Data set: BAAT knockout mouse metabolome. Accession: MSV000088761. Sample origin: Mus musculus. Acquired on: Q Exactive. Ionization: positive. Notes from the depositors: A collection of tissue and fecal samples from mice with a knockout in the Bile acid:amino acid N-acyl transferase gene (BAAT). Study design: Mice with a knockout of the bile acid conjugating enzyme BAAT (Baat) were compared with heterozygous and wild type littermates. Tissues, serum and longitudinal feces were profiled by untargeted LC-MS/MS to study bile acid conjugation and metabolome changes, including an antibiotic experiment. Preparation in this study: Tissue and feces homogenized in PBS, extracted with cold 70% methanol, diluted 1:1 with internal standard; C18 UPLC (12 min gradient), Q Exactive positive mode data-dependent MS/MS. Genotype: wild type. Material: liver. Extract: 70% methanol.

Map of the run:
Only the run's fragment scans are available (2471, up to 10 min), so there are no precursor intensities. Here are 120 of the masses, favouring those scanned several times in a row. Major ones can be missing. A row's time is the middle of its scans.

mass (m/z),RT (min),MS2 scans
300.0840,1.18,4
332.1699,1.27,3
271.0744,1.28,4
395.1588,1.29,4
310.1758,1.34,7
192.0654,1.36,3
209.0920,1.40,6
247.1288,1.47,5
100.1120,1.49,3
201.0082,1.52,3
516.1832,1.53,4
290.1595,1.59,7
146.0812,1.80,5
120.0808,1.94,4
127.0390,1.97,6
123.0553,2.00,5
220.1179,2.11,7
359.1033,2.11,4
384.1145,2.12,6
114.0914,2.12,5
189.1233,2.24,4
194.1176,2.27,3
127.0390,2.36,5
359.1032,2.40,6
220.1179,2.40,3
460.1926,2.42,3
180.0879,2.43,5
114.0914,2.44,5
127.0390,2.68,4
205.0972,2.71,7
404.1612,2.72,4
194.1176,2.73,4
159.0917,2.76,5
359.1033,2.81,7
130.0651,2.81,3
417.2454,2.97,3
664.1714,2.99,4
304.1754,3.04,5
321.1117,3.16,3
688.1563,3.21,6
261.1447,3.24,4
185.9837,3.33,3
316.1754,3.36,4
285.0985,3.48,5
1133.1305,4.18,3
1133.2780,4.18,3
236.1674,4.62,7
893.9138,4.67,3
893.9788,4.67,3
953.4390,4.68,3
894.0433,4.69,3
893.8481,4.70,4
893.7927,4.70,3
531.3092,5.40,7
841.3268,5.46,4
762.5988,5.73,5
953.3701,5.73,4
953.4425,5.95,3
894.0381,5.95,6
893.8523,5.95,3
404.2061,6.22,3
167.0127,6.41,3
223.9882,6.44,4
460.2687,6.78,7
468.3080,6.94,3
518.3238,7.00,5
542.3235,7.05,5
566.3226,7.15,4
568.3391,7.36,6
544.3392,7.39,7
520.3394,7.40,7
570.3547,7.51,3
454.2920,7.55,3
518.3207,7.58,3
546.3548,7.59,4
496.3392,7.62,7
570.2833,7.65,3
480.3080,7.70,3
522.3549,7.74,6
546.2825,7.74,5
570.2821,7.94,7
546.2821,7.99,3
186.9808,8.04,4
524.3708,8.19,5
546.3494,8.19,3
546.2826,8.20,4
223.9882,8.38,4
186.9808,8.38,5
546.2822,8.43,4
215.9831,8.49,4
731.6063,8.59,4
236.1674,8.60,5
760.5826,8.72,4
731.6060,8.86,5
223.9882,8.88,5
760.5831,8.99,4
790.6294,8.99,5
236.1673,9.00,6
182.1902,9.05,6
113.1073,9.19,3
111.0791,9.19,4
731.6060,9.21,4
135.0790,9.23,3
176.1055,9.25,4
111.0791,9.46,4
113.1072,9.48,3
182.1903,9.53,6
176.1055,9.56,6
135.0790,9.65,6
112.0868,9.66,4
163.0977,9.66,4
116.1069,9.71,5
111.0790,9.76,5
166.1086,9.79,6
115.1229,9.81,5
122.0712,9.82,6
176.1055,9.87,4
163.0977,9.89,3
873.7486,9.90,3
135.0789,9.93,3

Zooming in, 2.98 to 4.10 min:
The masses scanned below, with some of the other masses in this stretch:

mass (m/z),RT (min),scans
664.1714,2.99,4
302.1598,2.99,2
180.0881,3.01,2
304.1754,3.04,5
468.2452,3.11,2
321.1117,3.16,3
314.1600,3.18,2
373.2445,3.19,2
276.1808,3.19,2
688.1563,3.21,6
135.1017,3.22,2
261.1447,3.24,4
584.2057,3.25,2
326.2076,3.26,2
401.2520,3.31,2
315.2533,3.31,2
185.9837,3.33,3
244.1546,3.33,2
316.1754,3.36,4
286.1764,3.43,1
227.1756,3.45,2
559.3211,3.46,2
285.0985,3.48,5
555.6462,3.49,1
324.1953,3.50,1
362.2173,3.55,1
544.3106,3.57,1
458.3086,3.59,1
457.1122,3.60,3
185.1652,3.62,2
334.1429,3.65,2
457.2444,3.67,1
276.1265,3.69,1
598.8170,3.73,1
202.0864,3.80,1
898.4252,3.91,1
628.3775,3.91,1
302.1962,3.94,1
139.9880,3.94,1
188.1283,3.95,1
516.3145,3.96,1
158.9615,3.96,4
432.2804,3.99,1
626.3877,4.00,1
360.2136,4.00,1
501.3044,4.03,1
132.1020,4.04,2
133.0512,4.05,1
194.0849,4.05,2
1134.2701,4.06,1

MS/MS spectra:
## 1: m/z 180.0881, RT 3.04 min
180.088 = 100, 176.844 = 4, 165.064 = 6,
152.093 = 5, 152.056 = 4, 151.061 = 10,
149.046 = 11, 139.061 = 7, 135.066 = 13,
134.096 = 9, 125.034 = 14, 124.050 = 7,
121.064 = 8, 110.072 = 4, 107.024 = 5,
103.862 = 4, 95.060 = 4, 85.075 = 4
The ion is C7H10N5O+. Estimated probability 0.99.
Peaks:
- 180.088 C7H10N5O+ (precursor)
- 165.064 C6H7N5O+•
- 152.093 C6H10N5+ (CO lost)
- 152.056 C5H6N5O+ (C2H4 lost)
- 151.061 C6H7N4O+ (CH3N lost)
- 149.046 C6H5N4O+ (CH5N lost)
- 139.061 C5H7N4O+ (C2H3N lost)
- 135.066 C6H7N4+ (CH3NO lost)
- 124.050 C5H6N3O+ (C2H4N2 lost)
- 110.072 C5H8N3+ (C2H2N2O lost)
- 107.024 C5H3N2O+ (C2H7N3 lost)
- 95.060 C5H7N2+ (C2H3N3O lost)
- 85.075 C4H9N2+ (C3HN3O lost)

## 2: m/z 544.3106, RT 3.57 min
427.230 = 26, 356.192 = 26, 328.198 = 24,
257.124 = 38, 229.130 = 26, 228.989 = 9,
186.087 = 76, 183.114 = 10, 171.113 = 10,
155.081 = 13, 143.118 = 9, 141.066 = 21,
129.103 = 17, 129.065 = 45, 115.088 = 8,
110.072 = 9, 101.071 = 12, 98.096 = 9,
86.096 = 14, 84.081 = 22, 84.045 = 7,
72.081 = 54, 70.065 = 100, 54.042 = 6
Best ion formula, uncertain: C23H42N7O8+. Estimated probability 0.54.
Peaks:
- 356.192 C15H26N5O5+ (C8H16N2O3 lost)
- 328.198 C14H26N5O4+
- 257.124 C10H17N4O4+
- 229.130 C9H17N4O3+
- 186.087 C7H12N3O3+
- 171.113 C8H15N2O2+
- 155.081 C7H11N2O2+
- 143.118 C7H15N2O+
- 141.066 C6H9N2O2+
- 129.065 C5H9N2O2+
- 110.072 C5H8N3+
- 101.071 C4H9N2O+
- 98.096 C6H12N+
- 86.096 C5H12N+
- 84.081 C5H10N+
- 84.045 C4H6NO+
- 72.081 C4H10N+
- 70.065 C4H8N+

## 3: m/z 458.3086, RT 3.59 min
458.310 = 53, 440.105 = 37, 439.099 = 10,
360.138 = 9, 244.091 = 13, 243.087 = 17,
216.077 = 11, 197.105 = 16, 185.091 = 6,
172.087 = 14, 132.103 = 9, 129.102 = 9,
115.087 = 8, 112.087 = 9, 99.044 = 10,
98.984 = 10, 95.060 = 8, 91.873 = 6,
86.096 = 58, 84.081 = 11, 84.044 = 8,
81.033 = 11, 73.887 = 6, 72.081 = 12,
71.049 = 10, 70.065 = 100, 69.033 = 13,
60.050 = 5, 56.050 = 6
Likely formula C20H39N7O5 ([M+H]+, ion C20H40N7O5+). A better scan would help confirm this. Estimated probability 0.82.
Peaks:
- 458.310 C20H40N7O5+ (precursor)
- 244.091 C7H12N6O4+•
- 243.087 C12H11N4O2+
- 216.077 C11H10N3O2+
- 197.105 C10H15NO3+•
- 172.087 C10H10N3+
- 132.103 C6H14NO2+
- 115.087 C5H11N2O+
- 112.087 C5H10N3+
- 99.044 C5H7O2+
- 95.060 C5H7N2+
- 86.096 C5H12N+
- 84.081 C5H10N+
- 84.044 C4H6NO+
- 81.033 C5H5O+
- 72.081 C4H10N+
- 71.049 C4H7O+
- 70.065 C4H8N+
- 69.033 C4H5O+
- 56.050 C3H6N+

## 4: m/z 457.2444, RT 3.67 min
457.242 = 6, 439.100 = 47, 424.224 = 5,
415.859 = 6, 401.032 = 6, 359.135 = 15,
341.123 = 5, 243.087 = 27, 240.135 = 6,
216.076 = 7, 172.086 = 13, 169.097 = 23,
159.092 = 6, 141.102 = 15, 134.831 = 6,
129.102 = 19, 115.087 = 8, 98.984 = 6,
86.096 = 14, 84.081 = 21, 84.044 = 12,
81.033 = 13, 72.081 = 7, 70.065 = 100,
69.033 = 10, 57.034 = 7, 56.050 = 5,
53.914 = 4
Small ions: 172.086 C10H10N3+, 169.097 C8H13N2O2+, 141.102 C7H13N2O+, 115.087 C5H11N2O+, 86.096 C5H12N+, 84.081 C5H10N+, 84.044 C4H6NO+, 81.033 C5H5O+, 72.081 C4H10N+, 70.065 C4H8N+, 69.033 C4H5O+, 57.034 C3H5O+. Often a marker: 84.081 (lysine or pipecolate immonium), 70.065 (proline immonium); isomers are possible. No confident formula. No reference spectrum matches.

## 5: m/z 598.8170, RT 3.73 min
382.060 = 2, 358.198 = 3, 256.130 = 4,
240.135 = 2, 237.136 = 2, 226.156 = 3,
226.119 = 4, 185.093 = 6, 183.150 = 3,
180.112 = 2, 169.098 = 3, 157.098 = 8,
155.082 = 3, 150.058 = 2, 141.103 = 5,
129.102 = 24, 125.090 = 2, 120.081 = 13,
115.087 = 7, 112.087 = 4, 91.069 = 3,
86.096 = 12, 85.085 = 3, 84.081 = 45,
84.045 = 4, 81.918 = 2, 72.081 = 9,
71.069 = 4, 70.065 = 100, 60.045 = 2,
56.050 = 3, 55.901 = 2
Small ions: 86.096 C5H12N+, 84.081 C5H10N+, 72.081 C4H10N+, 70.065 C4H8N+. Often a marker: 84.081 (lysine or pipecolate immonium), 70.065 (proline immonium); isomers are possible. No confident formula. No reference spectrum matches.

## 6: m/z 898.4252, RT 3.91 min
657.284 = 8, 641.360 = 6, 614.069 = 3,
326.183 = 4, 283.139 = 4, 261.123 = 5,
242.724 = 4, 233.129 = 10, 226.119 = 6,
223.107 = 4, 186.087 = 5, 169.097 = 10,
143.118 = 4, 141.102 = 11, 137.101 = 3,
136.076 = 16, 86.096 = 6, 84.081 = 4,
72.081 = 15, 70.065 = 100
Best ion formula, uncertain: C35H61N11NaO15+. This ion alone may not settle the call. Estimated probability 0.56.
Peaks:
- 261.123 C14H17N2O3+
- 226.119 C10H16N3O3+
- 186.087 C7H12N3O3+
- 169.097 C8H13N2O2+
- 143.118 C7H15N2O+
- 141.102 C7H13N2O+
- 136.076 C8H10NO+
- 86.096 C5H12N+
- 84.081 C5H10N+
- 72.081 C4H10N+
- 70.065 C4H8N+

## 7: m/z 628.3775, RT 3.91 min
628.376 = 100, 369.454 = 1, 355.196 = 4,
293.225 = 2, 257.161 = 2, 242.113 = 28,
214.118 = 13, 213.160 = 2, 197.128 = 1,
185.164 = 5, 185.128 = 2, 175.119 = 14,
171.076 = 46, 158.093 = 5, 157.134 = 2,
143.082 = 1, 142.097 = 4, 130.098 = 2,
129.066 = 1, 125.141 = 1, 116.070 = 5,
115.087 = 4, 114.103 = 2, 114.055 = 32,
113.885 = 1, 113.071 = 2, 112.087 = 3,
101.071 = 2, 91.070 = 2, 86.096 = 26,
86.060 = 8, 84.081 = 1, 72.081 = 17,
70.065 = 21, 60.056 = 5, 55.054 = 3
Small ions: 171.076 C7H11N2O3+, 158.093 C6H12N3O2+, 142.097 C6H12N3O+, 116.070 C5H10NO2+, 115.087 C5H11N2O+, 114.055 C5H8NO2+, 112.087 C5H10N3+, 86.096 C5H12N+, 86.060 C4H8NO+, 72.081 C4H10N+, 70.065 C4H8N+, 55.054 C4H7+. Often a marker: 86.096 (leucine or isoleucine immonium), 70.065 (proline immonium); isomers are possible. Ranked ion formulas (unconfirmed): C31H54N3O10+, score 0.08. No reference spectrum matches.

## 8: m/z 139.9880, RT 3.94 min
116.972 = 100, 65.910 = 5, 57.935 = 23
Reads as inorganic or metal-containing ion. A better scan would help confirm this. Estimated probability 0.78.

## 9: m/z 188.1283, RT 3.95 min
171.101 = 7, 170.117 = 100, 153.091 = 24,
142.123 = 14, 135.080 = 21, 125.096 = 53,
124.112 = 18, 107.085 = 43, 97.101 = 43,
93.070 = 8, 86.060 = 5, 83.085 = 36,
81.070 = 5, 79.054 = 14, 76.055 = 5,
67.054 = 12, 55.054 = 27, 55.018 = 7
[M+H]+ of C9H17NO3; best candidate, uncertain: 9-amino-9-oxononanoic acid, NC(=O)CCCCCCCC(=O)O. Estimated probability 0.52. Class: Fatty Acyls.
Possible structures for C9H17NO3 [M+H]+ (probability):
- 0.52 9-amino-9-oxononanoic acid, NC(=O)CCCCCCCC(=O)O
- 0.07 8-amino-7-oxononanoic acid, CC(N)C(=O)CCCCCC(=O)O
- 0.05 8-amino-2-methyl-8-oxooctanoic acid, CC(CCCCCC(N)=O)C(=O)O
- 0.36 other
Peaks:
- 171.101 C9H15O3+ (NH3 lost)
- 170.117 C9H16NO2+ (H2O lost)
- 153.091 C9H13O2+ (H2O + NH3 lost)
- 142.123 C8H16NO+ (CH2O2 lost)
- 135.080 C9H11O+ (2 H2O + NH3 lost)
- 125.096 C8H13O+ (CH5NO2 lost)
- 124.112 C8H14N+ (CH2O2 + H2O lost)
- 107.085 C8H11+
- 97.101 C7H13+ (C2H5NO3 lost)
- 93.070 C7H9+
- 86.060 C4H8NO+ (C5H10O2 lost)
- 83.085 C6H11+ (C3H7NO3 lost)
- 81.070 C6H9+ (C3H9NO3 lost)
- 79.054 C6H7+
- 67.054 C5H7+ (C4H11NO3 lost)
- 55.054 C4H7+ (C5H11NO3 lost)
- 55.018 C3H3O+ (C6H15NO2 lost)

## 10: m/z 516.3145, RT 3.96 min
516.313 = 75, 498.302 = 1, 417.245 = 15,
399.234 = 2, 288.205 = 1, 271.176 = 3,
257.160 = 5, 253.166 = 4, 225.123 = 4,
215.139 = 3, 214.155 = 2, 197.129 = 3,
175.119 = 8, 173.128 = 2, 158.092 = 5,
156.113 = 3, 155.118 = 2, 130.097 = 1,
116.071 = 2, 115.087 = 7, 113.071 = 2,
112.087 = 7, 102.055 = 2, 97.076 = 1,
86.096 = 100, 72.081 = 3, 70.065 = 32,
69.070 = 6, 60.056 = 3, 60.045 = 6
Likely formula C22H41N7O7 ([M+H]+, ion C22H42N7O7+). Estimated probability 0.85.
Peaks:
- 516.313 C22H42N7O7+ (precursor)
- 417.245 C17H33N6O6+ (C5H9NO lost)
- 257.160 C11H21N4O3+
- 175.119 C6H15N4O2+
- 158.092 C6H12N3O2+
- 115.087 C5H11N2O+
- 112.087 C5H10N3+
- 86.096 C5H12N+
- 70.065 C4H8N+
- 69.070 C5H9+
- 60.045 C2H6NO+

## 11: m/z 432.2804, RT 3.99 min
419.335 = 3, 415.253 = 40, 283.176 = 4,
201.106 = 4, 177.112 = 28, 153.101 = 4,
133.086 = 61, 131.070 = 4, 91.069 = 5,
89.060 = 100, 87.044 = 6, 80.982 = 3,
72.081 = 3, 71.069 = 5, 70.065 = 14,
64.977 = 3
Likely Nonaethylene glycol, OCCOCCOCCOCCOCCOCCOCCOCCOCCO (C18H38O10, [M+NH4]+). Estimated probability 0.86. Class: Organooxygen compounds.
Possible structures for C18H38O10 [M+NH4]+ (probability):
- 0.86 Nonaethylene glycol, OCCOCCOCCOCCOCCOCCOCCOCCOCCO
- 0.14 other
Peaks:
- 415.253 C18H39O10+ (NH3 lost)
- 177.112 C8H17O4+
- 133.086 C6H13O3+
- 89.060 C4H9O2+
- 87.044 C4H7O2+

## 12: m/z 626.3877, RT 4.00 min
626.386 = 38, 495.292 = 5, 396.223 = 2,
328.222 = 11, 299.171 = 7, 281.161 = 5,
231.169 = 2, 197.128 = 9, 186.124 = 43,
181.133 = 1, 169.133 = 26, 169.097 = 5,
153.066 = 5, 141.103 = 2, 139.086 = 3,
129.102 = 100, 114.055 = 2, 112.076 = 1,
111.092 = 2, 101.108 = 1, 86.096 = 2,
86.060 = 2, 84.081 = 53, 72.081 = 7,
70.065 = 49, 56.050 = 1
Likely formula C29H51N7O8 ([M+H]+, ion C29H52N7O8+). Estimated probability 0.73.
Peaks:
- 626.386 C29H52N7O8+ (precursor)
- 495.292 C23H39N6O6+ (C6H13NO2 lost)
- 328.222 C16H30N3O4+
- 299.171 C13H23N4O4+
- 281.161 C13H21N4O3+
- 197.128 C10H17N2O2+
- 186.124 C8H16N3O2+
- 169.133 C9H17N2O+
- 169.097 C8H13N2O2+
- 153.066 C7H9N2O2+
- 84.081 C5H10N+
- 72.081 C4H10N+
- 70.065 C4H8N+

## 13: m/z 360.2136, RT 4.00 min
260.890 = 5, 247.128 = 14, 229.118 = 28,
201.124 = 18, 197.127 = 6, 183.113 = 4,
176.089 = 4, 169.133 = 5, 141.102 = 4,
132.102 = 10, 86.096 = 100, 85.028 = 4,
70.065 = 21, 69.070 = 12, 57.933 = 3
Likely formula C16H29N3O6 ([M+H]+, ion C16H30N3O6+). Estimated probability 0.97.
Possible structures for C16H29N3O6 [M+H]+ (probability):
- 0.13 Ile-Asp-Ile, CCC(C)C(N)C(=O)NC(CC(=O)O)C(=O)NC(C(=O)O)C(C)CC
- 0.08 Leu-Asp-Ile, CCC(C)C(NC(=O)C(CC(=O)O)NC(=O)C(N)CC(C)C)C(=O)O
- 0.06 Ile-Asp-Leu, CCC(C)C(N)C(=O)NC(CC(=O)O)C(=O)NC(CC(C)C)C(=O)O
- 0.06 Leu-Asp-Leu, CC(C)CC(N)C(=O)NC(CC(=O)O)C(=O)NC(CC(C)C)C(=O)O
- 0.67 other
Peaks:
- 247.128 C10H19N2O5+ (C6H11NO lost)
- 229.118 C10H17N2O4+ (C6H13NO2 lost)
- 201.124 C9H17N2O3+ (C7H13NO3 lost)
- 197.127 C10H17N2O2+ (C6H13NO4 lost)
- 183.113 C9H15N2O2+ (C7H15NO4 lost)
- 169.133 C9H17N2O+ (C7H13NO5 lost)
- 132.102 C6H14NO2+
- 86.096 C5H12N+
- 85.028 C4H5O2+
- 70.065 C4H8N+
- 69.070 C5H9+

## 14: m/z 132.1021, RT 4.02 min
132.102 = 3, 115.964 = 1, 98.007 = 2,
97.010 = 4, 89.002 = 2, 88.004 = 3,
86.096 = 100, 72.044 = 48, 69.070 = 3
[M+H]+ of C6H13NO2; a weak lead is Leucine, CC(C)CC(N)C(=O)O or something close to it. Estimated probability 0.68.
Peaks:
- 132.102 C6H14NO2+ (precursor)
- 86.096 C5H12N+ (CH2O2 lost)
- 72.044 C3H6NO+ (C3H8O lost)

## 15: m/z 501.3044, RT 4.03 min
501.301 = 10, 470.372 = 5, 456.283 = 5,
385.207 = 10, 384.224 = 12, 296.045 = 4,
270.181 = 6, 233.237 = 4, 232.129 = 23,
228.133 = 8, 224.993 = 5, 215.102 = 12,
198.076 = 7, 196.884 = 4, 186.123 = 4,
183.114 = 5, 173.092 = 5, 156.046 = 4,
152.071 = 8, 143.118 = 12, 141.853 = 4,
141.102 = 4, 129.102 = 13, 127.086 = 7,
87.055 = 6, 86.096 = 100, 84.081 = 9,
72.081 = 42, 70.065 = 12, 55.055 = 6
Likely formula C22H40N6O7 ([M+H]+, ion C22H41N6O7+). Estimated probability 0.82.
Possible structures for C22H40N6O7 [M+H]+ (probability):
- 0.18 CC(C)CC(NC(=O)CNC(=O)C(N)C(C)C)C(=O)NC(CC(N)=O)C(=O)NC(C(=O)O)C(C)C (in silico)
- 0.82 other
Peaks:
- 501.301 C22H41N6O7+ (precursor)
- 456.283 C21H38N5O6+ (CH3NO lost)
- 385.207 C17H29N4O6+ (C5H12N2O lost)
- 384.224 C17H30N5O5+ (C5H11NO2 lost)
- 270.181 C13H24N3O3+
- 232.129 C9H18N3O4+
- 215.102 C9H15N2O4+
- 198.076 C9H12NO4+
- 186.123 C8H16N3O2+
- 183.114 C9H15N2O2+
- 173.092 C7H13N2O3+
- 152.071 C8H10NO2+
- 143.118 C7H15N2O+
- 127.086 C6H11N2O+
- 87.055 C3H7N2O+
- 86.096 C5H12N+
- 84.081 C5H10N+
- 72.081 C4H10N+
- 70.065 C4H8N+
- 55.055 C4H7+

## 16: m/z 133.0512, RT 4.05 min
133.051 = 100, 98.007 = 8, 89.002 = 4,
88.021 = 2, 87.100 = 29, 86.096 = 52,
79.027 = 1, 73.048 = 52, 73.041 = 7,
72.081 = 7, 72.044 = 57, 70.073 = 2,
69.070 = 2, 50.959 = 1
Small ions: 72.081 C4H10N+, 72.044 C3H6NO+. No confident formula. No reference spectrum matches.

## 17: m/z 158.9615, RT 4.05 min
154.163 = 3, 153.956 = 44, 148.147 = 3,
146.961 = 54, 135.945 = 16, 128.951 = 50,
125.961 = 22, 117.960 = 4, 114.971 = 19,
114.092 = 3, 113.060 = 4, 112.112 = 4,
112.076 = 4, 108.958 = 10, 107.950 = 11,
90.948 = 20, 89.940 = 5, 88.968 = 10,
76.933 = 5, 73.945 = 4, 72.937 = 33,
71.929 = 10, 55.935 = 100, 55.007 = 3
Reads as salt cluster ion. Estimated probability 0.80.

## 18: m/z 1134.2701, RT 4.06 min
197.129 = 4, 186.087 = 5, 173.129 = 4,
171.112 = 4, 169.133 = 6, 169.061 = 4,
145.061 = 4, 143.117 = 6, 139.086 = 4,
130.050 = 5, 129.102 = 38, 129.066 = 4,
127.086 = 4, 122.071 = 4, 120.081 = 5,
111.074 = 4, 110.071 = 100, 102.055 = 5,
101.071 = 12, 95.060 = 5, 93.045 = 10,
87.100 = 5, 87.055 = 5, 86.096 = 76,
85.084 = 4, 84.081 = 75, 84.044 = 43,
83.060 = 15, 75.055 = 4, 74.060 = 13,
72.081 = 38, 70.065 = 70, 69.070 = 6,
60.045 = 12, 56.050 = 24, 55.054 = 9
Small ions: 169.133 C9H17N2O+, 110.071 C5H8N3+, 101.071 C4H9N2O+, 95.060 C5H7N2+, 93.045 C5H5N2+, 86.096 C5H12N+, 84.081 C5H10N+, 84.044 C4H6NO+, 83.060 C4H7N2+, 74.060 C3H8NO+, 72.081 C4H10N+, 70.065 C4H8N+, 69.070 C5H9+, 60.045 C2H6NO+, 56.050 C3H6N+, 55.054 C4H7+. Often a marker: 110.071 (histidine immonium), 86.096 (leucine or isoleucine immonium), 84.081 (lysine or pipecolate immonium); isomers are possible. No confident formula. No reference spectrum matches.

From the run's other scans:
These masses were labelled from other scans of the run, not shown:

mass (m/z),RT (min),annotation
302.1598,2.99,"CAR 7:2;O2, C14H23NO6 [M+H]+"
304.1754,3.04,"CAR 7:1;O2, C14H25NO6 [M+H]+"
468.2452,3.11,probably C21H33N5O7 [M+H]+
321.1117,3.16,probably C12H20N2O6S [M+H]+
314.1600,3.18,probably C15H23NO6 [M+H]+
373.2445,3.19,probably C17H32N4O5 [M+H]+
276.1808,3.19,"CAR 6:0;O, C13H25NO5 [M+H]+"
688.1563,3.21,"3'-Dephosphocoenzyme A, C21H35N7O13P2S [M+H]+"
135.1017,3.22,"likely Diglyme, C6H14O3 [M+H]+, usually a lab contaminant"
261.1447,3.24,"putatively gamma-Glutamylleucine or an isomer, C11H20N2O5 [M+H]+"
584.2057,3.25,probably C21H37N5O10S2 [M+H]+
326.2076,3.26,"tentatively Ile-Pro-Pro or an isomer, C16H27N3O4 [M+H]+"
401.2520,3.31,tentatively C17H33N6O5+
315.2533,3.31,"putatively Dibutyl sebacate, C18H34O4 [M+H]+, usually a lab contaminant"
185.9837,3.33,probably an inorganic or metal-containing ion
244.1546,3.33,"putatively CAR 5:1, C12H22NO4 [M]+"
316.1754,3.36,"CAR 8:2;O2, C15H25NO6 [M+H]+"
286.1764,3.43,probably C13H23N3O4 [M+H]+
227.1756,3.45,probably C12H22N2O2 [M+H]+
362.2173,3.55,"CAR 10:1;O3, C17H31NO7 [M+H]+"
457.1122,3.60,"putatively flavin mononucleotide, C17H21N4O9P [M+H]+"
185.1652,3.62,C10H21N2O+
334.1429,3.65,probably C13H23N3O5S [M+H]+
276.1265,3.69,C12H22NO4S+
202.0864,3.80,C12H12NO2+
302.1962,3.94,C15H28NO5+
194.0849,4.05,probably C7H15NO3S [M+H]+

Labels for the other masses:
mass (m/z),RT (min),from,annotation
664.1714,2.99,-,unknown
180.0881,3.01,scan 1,C7H10N5O+
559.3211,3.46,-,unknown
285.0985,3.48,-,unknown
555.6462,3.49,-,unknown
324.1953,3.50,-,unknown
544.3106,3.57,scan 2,tentatively C23H42N7O8+
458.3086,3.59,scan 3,probably C20H39N7O5 [M+H]+
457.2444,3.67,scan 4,unknown
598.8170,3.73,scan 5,unknown
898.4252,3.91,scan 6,tentatively C35H61N11NaO15+
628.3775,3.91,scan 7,unknown
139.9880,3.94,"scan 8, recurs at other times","probably an inorganic or metal-containing ion (perhaps background, or a peak's tail)"
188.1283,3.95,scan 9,"tentatively 9-amino-9-oxononanoic acid, C9H17NO3 [M+H]+"
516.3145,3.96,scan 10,probably C22H41N7O7 [M+H]+
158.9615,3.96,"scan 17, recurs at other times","probably a salt cluster ion (perhaps background, or a peak's tail)"
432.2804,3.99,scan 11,"likely Nonaethylene glycol, C18H38O10 [M+NH4]+, usually a lab contaminant"
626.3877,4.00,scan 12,probably C29H51N7O8 [M+H]+
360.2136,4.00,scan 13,probably C16H29N3O6 [M+H]+
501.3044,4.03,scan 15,probably C22H40N6O7 [M+H]+
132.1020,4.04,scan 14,"tentatively Leucine or an isomer, C6H13NO2 [M+H]+"
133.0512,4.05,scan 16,unknown
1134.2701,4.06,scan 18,unknown